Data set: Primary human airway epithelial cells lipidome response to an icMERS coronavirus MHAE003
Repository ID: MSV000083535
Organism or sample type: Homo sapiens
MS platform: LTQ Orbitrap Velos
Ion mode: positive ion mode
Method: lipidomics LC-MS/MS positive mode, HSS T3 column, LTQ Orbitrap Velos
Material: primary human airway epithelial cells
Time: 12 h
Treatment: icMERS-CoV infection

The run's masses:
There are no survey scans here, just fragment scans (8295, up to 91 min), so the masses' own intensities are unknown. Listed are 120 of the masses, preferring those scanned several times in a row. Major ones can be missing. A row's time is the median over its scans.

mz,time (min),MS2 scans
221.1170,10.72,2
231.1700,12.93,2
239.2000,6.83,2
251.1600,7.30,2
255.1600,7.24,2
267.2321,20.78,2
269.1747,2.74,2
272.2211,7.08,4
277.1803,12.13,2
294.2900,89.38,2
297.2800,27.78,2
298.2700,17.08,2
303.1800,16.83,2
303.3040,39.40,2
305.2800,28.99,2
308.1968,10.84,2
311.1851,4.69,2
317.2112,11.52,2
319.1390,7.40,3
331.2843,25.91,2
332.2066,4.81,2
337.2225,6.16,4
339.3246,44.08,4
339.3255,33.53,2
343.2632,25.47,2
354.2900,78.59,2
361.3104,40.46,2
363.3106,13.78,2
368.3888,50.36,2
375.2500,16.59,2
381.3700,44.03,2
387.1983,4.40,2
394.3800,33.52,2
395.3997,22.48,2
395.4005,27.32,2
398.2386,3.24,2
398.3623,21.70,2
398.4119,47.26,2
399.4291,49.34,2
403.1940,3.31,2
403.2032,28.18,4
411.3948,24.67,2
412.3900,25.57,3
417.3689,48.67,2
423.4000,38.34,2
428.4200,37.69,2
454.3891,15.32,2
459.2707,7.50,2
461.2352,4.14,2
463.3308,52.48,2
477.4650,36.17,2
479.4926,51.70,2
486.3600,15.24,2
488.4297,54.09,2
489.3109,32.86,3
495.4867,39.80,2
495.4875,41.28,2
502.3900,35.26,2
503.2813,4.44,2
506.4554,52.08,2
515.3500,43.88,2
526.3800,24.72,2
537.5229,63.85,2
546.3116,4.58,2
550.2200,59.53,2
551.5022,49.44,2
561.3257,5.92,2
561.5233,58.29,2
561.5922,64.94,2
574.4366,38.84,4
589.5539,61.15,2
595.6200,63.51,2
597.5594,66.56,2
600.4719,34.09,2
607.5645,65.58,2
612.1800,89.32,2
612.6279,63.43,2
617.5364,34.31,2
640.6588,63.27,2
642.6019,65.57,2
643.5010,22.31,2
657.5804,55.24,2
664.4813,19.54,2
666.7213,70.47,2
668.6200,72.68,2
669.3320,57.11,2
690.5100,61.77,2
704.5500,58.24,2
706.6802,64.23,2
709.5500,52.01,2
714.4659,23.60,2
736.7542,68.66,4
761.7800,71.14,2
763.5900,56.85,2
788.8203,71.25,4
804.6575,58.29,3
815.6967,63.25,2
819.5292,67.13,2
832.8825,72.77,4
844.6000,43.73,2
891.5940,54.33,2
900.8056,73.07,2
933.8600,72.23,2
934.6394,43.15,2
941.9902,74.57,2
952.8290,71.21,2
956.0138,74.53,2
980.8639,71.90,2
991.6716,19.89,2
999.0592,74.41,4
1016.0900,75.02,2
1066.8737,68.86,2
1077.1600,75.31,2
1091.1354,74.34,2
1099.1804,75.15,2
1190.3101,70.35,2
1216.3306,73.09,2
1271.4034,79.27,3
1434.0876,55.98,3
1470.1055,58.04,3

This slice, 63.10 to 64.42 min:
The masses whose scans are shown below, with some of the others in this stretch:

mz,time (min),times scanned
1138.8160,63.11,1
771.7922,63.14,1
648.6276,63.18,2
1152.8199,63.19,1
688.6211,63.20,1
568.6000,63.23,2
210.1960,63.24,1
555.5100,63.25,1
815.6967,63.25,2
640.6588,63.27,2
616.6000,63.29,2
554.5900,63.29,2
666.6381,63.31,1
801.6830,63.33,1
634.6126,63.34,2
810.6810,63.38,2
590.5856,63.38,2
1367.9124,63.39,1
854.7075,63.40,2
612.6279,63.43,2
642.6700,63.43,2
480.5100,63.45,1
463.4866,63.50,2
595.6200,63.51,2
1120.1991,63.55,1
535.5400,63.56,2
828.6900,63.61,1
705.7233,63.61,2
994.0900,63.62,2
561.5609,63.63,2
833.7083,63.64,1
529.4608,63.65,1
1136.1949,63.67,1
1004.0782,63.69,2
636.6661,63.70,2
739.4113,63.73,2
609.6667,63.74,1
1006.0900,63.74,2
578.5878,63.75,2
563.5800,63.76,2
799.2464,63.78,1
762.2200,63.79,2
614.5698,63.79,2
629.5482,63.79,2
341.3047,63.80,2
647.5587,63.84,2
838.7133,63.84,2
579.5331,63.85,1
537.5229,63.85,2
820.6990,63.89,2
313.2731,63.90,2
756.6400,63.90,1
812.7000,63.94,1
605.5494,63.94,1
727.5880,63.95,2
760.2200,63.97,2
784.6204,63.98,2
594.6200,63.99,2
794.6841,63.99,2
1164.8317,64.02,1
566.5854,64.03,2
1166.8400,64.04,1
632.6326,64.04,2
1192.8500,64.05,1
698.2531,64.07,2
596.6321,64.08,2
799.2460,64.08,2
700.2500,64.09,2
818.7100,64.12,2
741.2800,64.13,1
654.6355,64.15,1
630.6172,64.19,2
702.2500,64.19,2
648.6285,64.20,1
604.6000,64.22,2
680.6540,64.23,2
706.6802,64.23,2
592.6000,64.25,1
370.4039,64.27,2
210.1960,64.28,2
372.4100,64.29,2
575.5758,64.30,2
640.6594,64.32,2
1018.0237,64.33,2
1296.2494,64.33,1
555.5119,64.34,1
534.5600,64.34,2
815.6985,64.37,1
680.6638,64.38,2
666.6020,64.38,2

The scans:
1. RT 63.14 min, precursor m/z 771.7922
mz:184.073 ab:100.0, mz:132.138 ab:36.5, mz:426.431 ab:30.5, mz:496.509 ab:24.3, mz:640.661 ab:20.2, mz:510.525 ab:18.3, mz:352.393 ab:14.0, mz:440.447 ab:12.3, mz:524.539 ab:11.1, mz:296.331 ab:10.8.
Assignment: Small ions: 132.138 C7H18NO+.

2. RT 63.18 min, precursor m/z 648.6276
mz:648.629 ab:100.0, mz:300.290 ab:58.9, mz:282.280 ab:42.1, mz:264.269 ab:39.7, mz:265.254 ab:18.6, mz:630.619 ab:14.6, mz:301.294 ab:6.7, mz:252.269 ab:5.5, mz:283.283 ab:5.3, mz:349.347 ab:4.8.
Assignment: Level 3: Cer 18:1;O2/24:1 | C42H81NO3 | [M+H]+. Double-bond positions are not determined.

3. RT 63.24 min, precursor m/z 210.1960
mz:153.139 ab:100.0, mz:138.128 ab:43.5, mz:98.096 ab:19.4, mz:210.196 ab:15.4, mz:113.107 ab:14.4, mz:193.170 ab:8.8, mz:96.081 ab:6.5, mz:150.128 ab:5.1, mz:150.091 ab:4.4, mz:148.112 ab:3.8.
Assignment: C12H24N3+; most likely C12H23N3 as [M+H]+. No structure assigned.

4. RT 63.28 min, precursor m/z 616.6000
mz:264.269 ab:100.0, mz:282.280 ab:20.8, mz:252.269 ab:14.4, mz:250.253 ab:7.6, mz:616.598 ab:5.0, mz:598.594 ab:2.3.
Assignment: Fragment formulas: 282.280 C18H36NO+, 264.269 C18H34N+, 252.269 C17H34N+, 250.253 C17H32N+. The fragments point to ceramide: Cer 18:1;O2/23:1, C41H79NO3, [M+H-H2O]+.

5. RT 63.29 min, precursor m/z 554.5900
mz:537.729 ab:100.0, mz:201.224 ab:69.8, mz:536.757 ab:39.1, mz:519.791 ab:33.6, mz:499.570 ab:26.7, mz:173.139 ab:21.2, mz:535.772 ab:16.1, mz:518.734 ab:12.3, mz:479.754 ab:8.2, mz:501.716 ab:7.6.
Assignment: Likely inorganic or metal-containing ion.

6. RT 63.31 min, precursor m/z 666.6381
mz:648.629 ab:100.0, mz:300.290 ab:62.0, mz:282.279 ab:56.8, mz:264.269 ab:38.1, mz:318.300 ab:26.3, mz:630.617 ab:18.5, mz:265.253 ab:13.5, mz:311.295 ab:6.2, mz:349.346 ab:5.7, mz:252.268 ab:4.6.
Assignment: Assigned product ions: 648.629 C42H82NO3+, 300.290 C18H38NO2+. C42H84NO4+; most likely C42H83NO4 as [M+H]+. No structure assigned. Likely class: Sphingolipids.

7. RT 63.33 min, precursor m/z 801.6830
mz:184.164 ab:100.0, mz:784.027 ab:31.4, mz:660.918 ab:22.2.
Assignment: Best ion formula, uncertain: C46H94N2O6P+. A better scan would help confirm this. Some main peaks are unassigned, so the spectrum may be mixed.

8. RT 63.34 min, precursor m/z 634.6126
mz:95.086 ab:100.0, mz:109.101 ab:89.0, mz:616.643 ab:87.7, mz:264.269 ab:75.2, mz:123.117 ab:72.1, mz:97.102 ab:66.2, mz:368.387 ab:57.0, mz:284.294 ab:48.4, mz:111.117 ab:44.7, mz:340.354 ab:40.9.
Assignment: Fragments: 264.269 C18H34N+, 109.101 C8H13+, 95.086 C7H11+. Lipid: Cer 18:1;O2/23:1 (C41H79NO3, [M+H]+). Double-bond positions are not determined.

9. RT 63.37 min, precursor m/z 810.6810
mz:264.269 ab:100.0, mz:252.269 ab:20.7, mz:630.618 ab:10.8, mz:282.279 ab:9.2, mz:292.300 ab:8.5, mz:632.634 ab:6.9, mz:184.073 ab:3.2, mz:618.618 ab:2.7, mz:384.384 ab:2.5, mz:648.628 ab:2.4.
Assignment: Assigned ions: 630.618 C42H80NO2+, 264.269 C18H34N+, 252.269 C17H34N+. [M+H]+ of HexCer 18:1;O2/24:1, C48H91NO8 (rule-based lipid annotation). Double-bond positions are not determined.

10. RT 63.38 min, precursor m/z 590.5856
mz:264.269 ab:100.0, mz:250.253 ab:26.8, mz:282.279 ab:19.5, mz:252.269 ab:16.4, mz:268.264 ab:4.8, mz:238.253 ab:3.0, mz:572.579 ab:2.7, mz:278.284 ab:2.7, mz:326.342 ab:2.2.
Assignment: ceramide; Cer 18:1;O2/21:0; C39H77NO3; [M+H-H2O]+. Double-bond positions are not determined.

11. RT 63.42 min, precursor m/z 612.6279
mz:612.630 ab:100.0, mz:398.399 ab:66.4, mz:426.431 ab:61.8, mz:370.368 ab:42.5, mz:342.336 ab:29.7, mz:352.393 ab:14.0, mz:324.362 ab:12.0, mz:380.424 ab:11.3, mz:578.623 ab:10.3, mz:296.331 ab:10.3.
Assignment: Best ion formula, uncertain: C39H82NO3+.

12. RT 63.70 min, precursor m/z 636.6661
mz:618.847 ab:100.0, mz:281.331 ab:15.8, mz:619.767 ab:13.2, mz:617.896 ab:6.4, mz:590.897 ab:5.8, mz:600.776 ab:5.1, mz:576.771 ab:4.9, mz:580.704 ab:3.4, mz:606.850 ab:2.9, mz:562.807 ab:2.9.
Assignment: Likely inorganic or metal-containing ion.

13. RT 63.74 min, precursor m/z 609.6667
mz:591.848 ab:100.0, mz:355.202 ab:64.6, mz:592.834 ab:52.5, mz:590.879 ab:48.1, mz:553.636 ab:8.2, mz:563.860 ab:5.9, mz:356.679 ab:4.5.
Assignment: Likely inorganic or metal-containing ion.

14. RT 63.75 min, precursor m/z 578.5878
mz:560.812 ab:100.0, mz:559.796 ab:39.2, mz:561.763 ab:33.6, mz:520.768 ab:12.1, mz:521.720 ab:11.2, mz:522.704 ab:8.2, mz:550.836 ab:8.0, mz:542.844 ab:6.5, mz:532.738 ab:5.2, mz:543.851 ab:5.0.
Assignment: Likely inorganic or metal-containing ion.

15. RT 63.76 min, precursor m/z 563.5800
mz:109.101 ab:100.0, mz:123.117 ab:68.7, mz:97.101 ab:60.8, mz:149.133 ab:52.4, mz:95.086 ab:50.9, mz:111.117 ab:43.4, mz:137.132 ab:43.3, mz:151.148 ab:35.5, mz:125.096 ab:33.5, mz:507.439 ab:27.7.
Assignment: C38H75O2+; most likely C38H74O2 as [M+H]+. No structure assigned.

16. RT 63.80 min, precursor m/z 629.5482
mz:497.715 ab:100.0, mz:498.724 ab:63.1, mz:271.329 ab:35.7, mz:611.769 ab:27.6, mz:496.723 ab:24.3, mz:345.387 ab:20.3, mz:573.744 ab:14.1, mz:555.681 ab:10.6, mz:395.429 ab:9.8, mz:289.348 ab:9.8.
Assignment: Likely inorganic or metal-containing ion.

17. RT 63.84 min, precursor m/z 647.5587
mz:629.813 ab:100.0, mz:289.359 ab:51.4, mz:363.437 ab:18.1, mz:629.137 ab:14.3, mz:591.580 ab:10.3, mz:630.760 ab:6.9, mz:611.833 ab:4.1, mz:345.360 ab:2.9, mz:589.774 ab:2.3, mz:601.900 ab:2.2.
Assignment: Likely inorganic or metal-containing ion.

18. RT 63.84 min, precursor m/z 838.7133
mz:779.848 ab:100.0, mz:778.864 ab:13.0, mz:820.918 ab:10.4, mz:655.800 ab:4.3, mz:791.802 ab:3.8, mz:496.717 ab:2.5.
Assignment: Best ion formula, uncertain: C50H96NO8+. Another ion of the same compound would help confirm this. Some main peaks are unassigned, so the spectrum may be mixed.

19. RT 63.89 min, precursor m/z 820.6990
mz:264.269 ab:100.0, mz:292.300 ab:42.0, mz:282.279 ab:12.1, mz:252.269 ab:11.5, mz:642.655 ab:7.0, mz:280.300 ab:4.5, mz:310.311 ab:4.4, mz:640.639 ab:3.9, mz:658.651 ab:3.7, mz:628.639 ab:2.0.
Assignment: Peaks explained: 292.300 C20H38N+, 282.279 C18H36NO+, 264.269 C18H34N+, 252.269 C17H34N+. C50H94NO7+; most likely C50H95NO8 as [M+H-H2O]+. No structure assigned. Likely class: Sphingolipids.

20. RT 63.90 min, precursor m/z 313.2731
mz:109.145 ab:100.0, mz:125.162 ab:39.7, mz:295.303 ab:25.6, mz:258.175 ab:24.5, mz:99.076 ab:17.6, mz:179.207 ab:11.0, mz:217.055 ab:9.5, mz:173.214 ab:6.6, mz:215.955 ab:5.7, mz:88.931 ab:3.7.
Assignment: Composition C19H37O3+; not identified further. A better scan would help confirm this. Some main peaks are unassigned, so the spectrum may be mixed.

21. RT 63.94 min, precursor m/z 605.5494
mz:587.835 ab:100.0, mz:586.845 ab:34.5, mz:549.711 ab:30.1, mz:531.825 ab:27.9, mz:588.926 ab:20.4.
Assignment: Composition C39H73O4+; not identified further. A better scan would help confirm this.

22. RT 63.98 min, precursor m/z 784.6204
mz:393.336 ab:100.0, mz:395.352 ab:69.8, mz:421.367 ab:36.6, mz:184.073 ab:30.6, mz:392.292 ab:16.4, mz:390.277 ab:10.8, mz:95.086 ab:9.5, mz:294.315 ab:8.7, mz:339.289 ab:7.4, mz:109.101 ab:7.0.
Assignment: Composition C45H87NO7P+; not identified further. Likely class: Glycerophospholipids.

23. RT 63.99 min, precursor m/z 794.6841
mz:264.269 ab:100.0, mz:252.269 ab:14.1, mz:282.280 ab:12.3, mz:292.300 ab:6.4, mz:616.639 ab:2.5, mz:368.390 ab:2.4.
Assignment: Fragment formulas: 292.300 C20H38N+, 282.280 C18H36NO+, 264.269 C18H34N+, 252.269 C17H34N+. C48H92NO7+; most likely C48H93NO8 as [M+H-H2O]+. No structure assigned. Likely class: Sphingolipids.

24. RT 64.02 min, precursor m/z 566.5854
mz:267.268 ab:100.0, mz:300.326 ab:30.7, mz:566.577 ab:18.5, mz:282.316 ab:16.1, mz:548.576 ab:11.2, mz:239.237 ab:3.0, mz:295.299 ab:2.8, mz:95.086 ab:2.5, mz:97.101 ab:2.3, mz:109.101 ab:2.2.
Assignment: C37H76NO2+; most likely C37H75NO2 as [M+H]+. No structure assigned.

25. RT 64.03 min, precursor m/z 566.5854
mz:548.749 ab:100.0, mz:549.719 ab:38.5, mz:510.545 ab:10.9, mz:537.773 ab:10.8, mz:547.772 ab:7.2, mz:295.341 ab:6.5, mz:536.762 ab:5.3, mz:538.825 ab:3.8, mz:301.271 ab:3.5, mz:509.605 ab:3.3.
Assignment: Likely inorganic or metal-containing ion.

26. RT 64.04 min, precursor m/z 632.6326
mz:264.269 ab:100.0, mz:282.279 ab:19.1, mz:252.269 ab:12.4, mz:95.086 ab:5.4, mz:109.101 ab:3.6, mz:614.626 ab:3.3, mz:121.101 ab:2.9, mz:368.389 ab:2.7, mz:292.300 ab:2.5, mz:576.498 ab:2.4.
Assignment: Cer 18:1;O2/24:0, C42H83NO3, [M+H-H2O]+; ceramide by its class-specific fragments. Double-bond positions are not determined.

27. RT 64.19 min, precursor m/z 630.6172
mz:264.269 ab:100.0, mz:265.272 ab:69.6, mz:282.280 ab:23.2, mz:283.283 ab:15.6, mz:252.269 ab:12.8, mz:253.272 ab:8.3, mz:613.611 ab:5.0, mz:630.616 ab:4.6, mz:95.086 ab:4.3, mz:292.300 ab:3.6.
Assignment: Fragments: 282.280 C18H36NO+, 264.269 C18H34N+, 252.269 C17H34N+, 95.086 C7H11+. Cer 18:1;O2/24:1, C42H81NO3, [M+H-H2O]+; ceramide by its class-specific fragments.

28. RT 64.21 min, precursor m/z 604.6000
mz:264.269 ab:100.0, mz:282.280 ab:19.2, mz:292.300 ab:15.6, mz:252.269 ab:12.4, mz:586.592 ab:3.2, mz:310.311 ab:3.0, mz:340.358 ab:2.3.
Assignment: ceramide; Cer 18:1;O2/22:0; C40H79NO3; [M+H-H2O]+.

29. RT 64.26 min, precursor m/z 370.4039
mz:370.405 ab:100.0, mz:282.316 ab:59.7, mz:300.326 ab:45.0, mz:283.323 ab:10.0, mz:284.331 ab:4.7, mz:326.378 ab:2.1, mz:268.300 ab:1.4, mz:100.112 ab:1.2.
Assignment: Composition C24H52NO+; not identified further. Likely class: Organonitrogen compounds.

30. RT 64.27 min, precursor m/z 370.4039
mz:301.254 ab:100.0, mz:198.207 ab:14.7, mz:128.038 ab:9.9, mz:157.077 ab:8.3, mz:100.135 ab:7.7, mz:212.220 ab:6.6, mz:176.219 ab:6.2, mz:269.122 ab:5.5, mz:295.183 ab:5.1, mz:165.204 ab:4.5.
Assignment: Composition C24H52NO+; not identified further. A better scan would help confirm this. Some main peaks are unassigned, so the spectrum may be mixed.

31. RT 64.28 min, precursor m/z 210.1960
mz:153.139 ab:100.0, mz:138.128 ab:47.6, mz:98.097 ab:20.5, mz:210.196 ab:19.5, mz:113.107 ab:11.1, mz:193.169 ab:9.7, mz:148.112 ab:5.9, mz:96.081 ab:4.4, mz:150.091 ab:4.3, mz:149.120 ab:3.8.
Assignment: Assigned ions: 153.139 C9H17N2+, 138.128 C9H16N+. C12H24N3+; most likely C12H23N3 as [M+H]+. No structure assigned.

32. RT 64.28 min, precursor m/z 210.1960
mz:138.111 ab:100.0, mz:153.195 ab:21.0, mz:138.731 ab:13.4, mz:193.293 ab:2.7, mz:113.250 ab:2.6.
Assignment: Composition C12H24N3+; not identified further. A better scan would help confirm this. Some main peaks are unassigned, so the spectrum may be mixed.

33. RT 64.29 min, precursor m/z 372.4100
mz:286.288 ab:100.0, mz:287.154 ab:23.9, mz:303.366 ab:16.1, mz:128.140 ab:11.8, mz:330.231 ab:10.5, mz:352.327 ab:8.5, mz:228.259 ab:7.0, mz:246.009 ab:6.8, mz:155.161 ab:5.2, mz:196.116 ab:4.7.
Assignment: Best ion formula, uncertain: C24H52NO+. The selected precursor is its M+2 isotope peak.

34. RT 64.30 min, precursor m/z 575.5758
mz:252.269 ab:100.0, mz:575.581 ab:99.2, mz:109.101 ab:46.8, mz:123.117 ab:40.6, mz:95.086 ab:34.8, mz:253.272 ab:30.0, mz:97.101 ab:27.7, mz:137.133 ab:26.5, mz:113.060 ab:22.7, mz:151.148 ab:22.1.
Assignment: Small ions: 137.133 C10H17+, 123.117 C9H15+, 109.101 C8H13+, 97.101 C7H13+, 95.086 C7H11+.

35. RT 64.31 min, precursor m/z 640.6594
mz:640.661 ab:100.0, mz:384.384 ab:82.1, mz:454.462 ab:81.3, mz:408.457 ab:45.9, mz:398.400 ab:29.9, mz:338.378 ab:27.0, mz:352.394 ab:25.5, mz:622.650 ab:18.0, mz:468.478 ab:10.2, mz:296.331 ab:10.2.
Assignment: Losses from the precursor: H2O to 622.650. Assigned product ions: 454.462 C29H60NO2+, 408.457 C28H58N+, 398.400 C25H52NO2+, 384.384 C24H50NO2+. Best ion formula, uncertain: C41H86NO3+.

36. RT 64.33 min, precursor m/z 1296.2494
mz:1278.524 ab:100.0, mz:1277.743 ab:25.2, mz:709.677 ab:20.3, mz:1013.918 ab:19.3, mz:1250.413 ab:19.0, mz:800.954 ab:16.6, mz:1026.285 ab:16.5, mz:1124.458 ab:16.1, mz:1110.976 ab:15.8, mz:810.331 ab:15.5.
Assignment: Best ion formula, uncertain: C84H163N2O6+. Another ion of the same compound would help confirm this. Some main peaks are unassigned, so the spectrum may be mixed.

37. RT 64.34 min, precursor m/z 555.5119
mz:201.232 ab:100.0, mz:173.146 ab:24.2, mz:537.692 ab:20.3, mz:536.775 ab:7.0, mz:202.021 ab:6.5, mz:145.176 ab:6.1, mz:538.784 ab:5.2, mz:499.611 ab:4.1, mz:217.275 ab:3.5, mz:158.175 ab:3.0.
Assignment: Tentative formulas, best first: C33H67N2O4+, score 0.08.

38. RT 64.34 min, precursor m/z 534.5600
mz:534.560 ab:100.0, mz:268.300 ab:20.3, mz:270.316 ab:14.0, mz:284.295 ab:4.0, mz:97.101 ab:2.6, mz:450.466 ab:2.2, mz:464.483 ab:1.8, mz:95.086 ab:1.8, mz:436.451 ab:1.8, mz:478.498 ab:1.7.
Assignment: Fragments: 284.295 C18H38NO+, 270.316 C18H40N+, 268.300 C18H38N+, 97.101 C7H13+. C36H72NO+; most likely C36H71NO as [M+H]+. No structure assigned. Likely class: Fatty Acyls.
Candidates for C36H71NO [M+H]+, with the chance of each: N-[(Z)-octadec-9-enyl]octadecanamide, CCCCCCCCC=CCCCCCCCCNC(=O)CCCCCCCCCCCCCCCCC (44%); something else (56%)

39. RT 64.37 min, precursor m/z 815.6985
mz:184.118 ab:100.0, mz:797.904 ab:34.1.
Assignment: Best ion formula, uncertain: C47H96N2O6P+. Some main peaks are unassigned, so the spectrum may be mixed.

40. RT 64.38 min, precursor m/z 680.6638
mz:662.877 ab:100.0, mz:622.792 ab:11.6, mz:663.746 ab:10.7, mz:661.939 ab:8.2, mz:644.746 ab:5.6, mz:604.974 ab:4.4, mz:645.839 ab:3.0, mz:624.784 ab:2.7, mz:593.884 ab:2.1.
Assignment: Likely inorganic or metal-containing ion.

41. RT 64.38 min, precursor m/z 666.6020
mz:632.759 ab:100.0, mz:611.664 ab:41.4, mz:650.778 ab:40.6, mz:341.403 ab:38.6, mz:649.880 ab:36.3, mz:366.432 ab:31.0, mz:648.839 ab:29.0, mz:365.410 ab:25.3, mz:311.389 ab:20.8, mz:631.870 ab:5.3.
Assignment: Composition C41H80NO5+; not identified further. A better scan would help confirm this. Some main peaks are unassigned, so the spectrum may be mixed.

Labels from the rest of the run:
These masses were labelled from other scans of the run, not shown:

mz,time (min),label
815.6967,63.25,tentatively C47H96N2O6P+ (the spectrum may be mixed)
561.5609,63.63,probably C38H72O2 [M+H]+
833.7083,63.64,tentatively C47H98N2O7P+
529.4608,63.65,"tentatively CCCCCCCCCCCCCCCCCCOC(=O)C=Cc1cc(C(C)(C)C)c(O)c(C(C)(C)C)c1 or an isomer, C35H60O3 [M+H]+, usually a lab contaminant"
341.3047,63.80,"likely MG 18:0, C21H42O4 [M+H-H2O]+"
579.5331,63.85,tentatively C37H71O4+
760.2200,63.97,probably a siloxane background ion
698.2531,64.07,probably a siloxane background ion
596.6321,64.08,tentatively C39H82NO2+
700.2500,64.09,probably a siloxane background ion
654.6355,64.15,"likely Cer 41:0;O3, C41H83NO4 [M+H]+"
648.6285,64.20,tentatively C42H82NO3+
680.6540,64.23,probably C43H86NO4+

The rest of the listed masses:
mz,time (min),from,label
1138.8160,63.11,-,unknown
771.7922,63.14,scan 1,unknown
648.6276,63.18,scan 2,"Cer 18:1;O2/24:1, C42H81NO3 [M+H]+"
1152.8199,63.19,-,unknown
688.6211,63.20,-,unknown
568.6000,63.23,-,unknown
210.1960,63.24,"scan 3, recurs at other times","probably C12H23N3 [M+H]+ (perhaps background, or a peak's tail)"
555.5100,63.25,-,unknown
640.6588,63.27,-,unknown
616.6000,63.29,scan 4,"Cer 18:1;O2/23:1, C41H79NO3 [M+H-H2O]+"
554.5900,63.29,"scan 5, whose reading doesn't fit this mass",unknown
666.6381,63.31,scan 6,probably C42H83NO4 [M+H]+
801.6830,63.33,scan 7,tentatively C46H94N2O6P+ (the spectrum may be mixed)
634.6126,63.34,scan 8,"Cer 18:1;O2/23:1, C41H79NO3 [M+H]+"
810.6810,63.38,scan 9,"HexCer 18:1;O2/24:1, C48H91NO8 [M+H]+"
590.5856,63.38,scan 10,"Cer 18:1;O2/21:0, C39H77NO3 [M+H-H2O]+"
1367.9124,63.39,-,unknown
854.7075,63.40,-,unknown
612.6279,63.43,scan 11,tentatively C39H82NO3+
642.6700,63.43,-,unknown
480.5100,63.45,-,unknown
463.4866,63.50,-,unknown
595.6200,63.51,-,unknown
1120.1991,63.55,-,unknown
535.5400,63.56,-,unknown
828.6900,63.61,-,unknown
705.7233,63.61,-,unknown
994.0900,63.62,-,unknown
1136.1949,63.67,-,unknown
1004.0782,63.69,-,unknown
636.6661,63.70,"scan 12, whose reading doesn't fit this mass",unknown
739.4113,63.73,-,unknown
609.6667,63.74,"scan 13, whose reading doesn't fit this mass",unknown
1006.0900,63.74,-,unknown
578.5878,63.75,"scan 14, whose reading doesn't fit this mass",unknown
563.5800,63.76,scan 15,probably C38H74O2 [M+H]+
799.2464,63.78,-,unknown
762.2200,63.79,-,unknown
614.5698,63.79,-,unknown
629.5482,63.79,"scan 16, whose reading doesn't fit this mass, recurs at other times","unknown (perhaps background, or a peak's tail)"
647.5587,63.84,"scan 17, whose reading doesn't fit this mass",unknown
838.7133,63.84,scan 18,tentatively C50H96NO8+ (the spectrum may be mixed)
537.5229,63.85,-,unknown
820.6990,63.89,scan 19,probably C50H95NO8 [M+H-H2O]+
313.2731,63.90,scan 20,probably C19H37O3+ (the spectrum may be mixed)
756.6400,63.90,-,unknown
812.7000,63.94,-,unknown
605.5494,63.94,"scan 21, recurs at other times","probably C39H73O4+ (perhaps background, or a peak's tail)"
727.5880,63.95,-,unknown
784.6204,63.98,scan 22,C45H87NO7P+
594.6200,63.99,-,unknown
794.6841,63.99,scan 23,probably C48H93NO8 [M+H-H2O]+
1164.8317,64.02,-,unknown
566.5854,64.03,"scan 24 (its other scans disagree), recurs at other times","probably C37H75NO2 [M+H]+ (perhaps background, or a peak's tail)"
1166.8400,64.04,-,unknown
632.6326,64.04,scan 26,"Cer 18:1;O2/24:0, C42H83NO3 [M+H-H2O]+"
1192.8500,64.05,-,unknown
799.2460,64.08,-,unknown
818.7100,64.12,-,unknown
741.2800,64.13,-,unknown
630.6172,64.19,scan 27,"Cer 18:1;O2/24:1, C42H81NO3 [M+H-H2O]+"
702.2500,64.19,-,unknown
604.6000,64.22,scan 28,"Cer 18:1;O2/22:0, C40H79NO3 [M+H-H2O]+"
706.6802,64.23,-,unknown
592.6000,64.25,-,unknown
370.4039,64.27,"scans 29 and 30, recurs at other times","C24H52NO+ (perhaps background, or a peak's tail)"
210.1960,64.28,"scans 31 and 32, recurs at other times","probably C12H23N3 [M+H]+ (perhaps background, or a peak's tail)"
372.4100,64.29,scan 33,perhaps an isotope peak of C24H52NO+
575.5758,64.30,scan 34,unknown
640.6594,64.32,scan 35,tentatively C41H86NO3+
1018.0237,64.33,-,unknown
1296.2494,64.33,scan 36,tentatively C84H163N2O6+ (the spectrum may be mixed)
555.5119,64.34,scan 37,unknown
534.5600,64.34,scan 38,probably C36H71NO [M+H]+
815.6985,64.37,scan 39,tentatively C47H96N2O6P+ (the spectrum may be mixed)
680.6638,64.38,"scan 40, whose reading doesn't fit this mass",unknown
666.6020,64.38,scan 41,probably C41H80NO5+ (the spectrum may be mixed)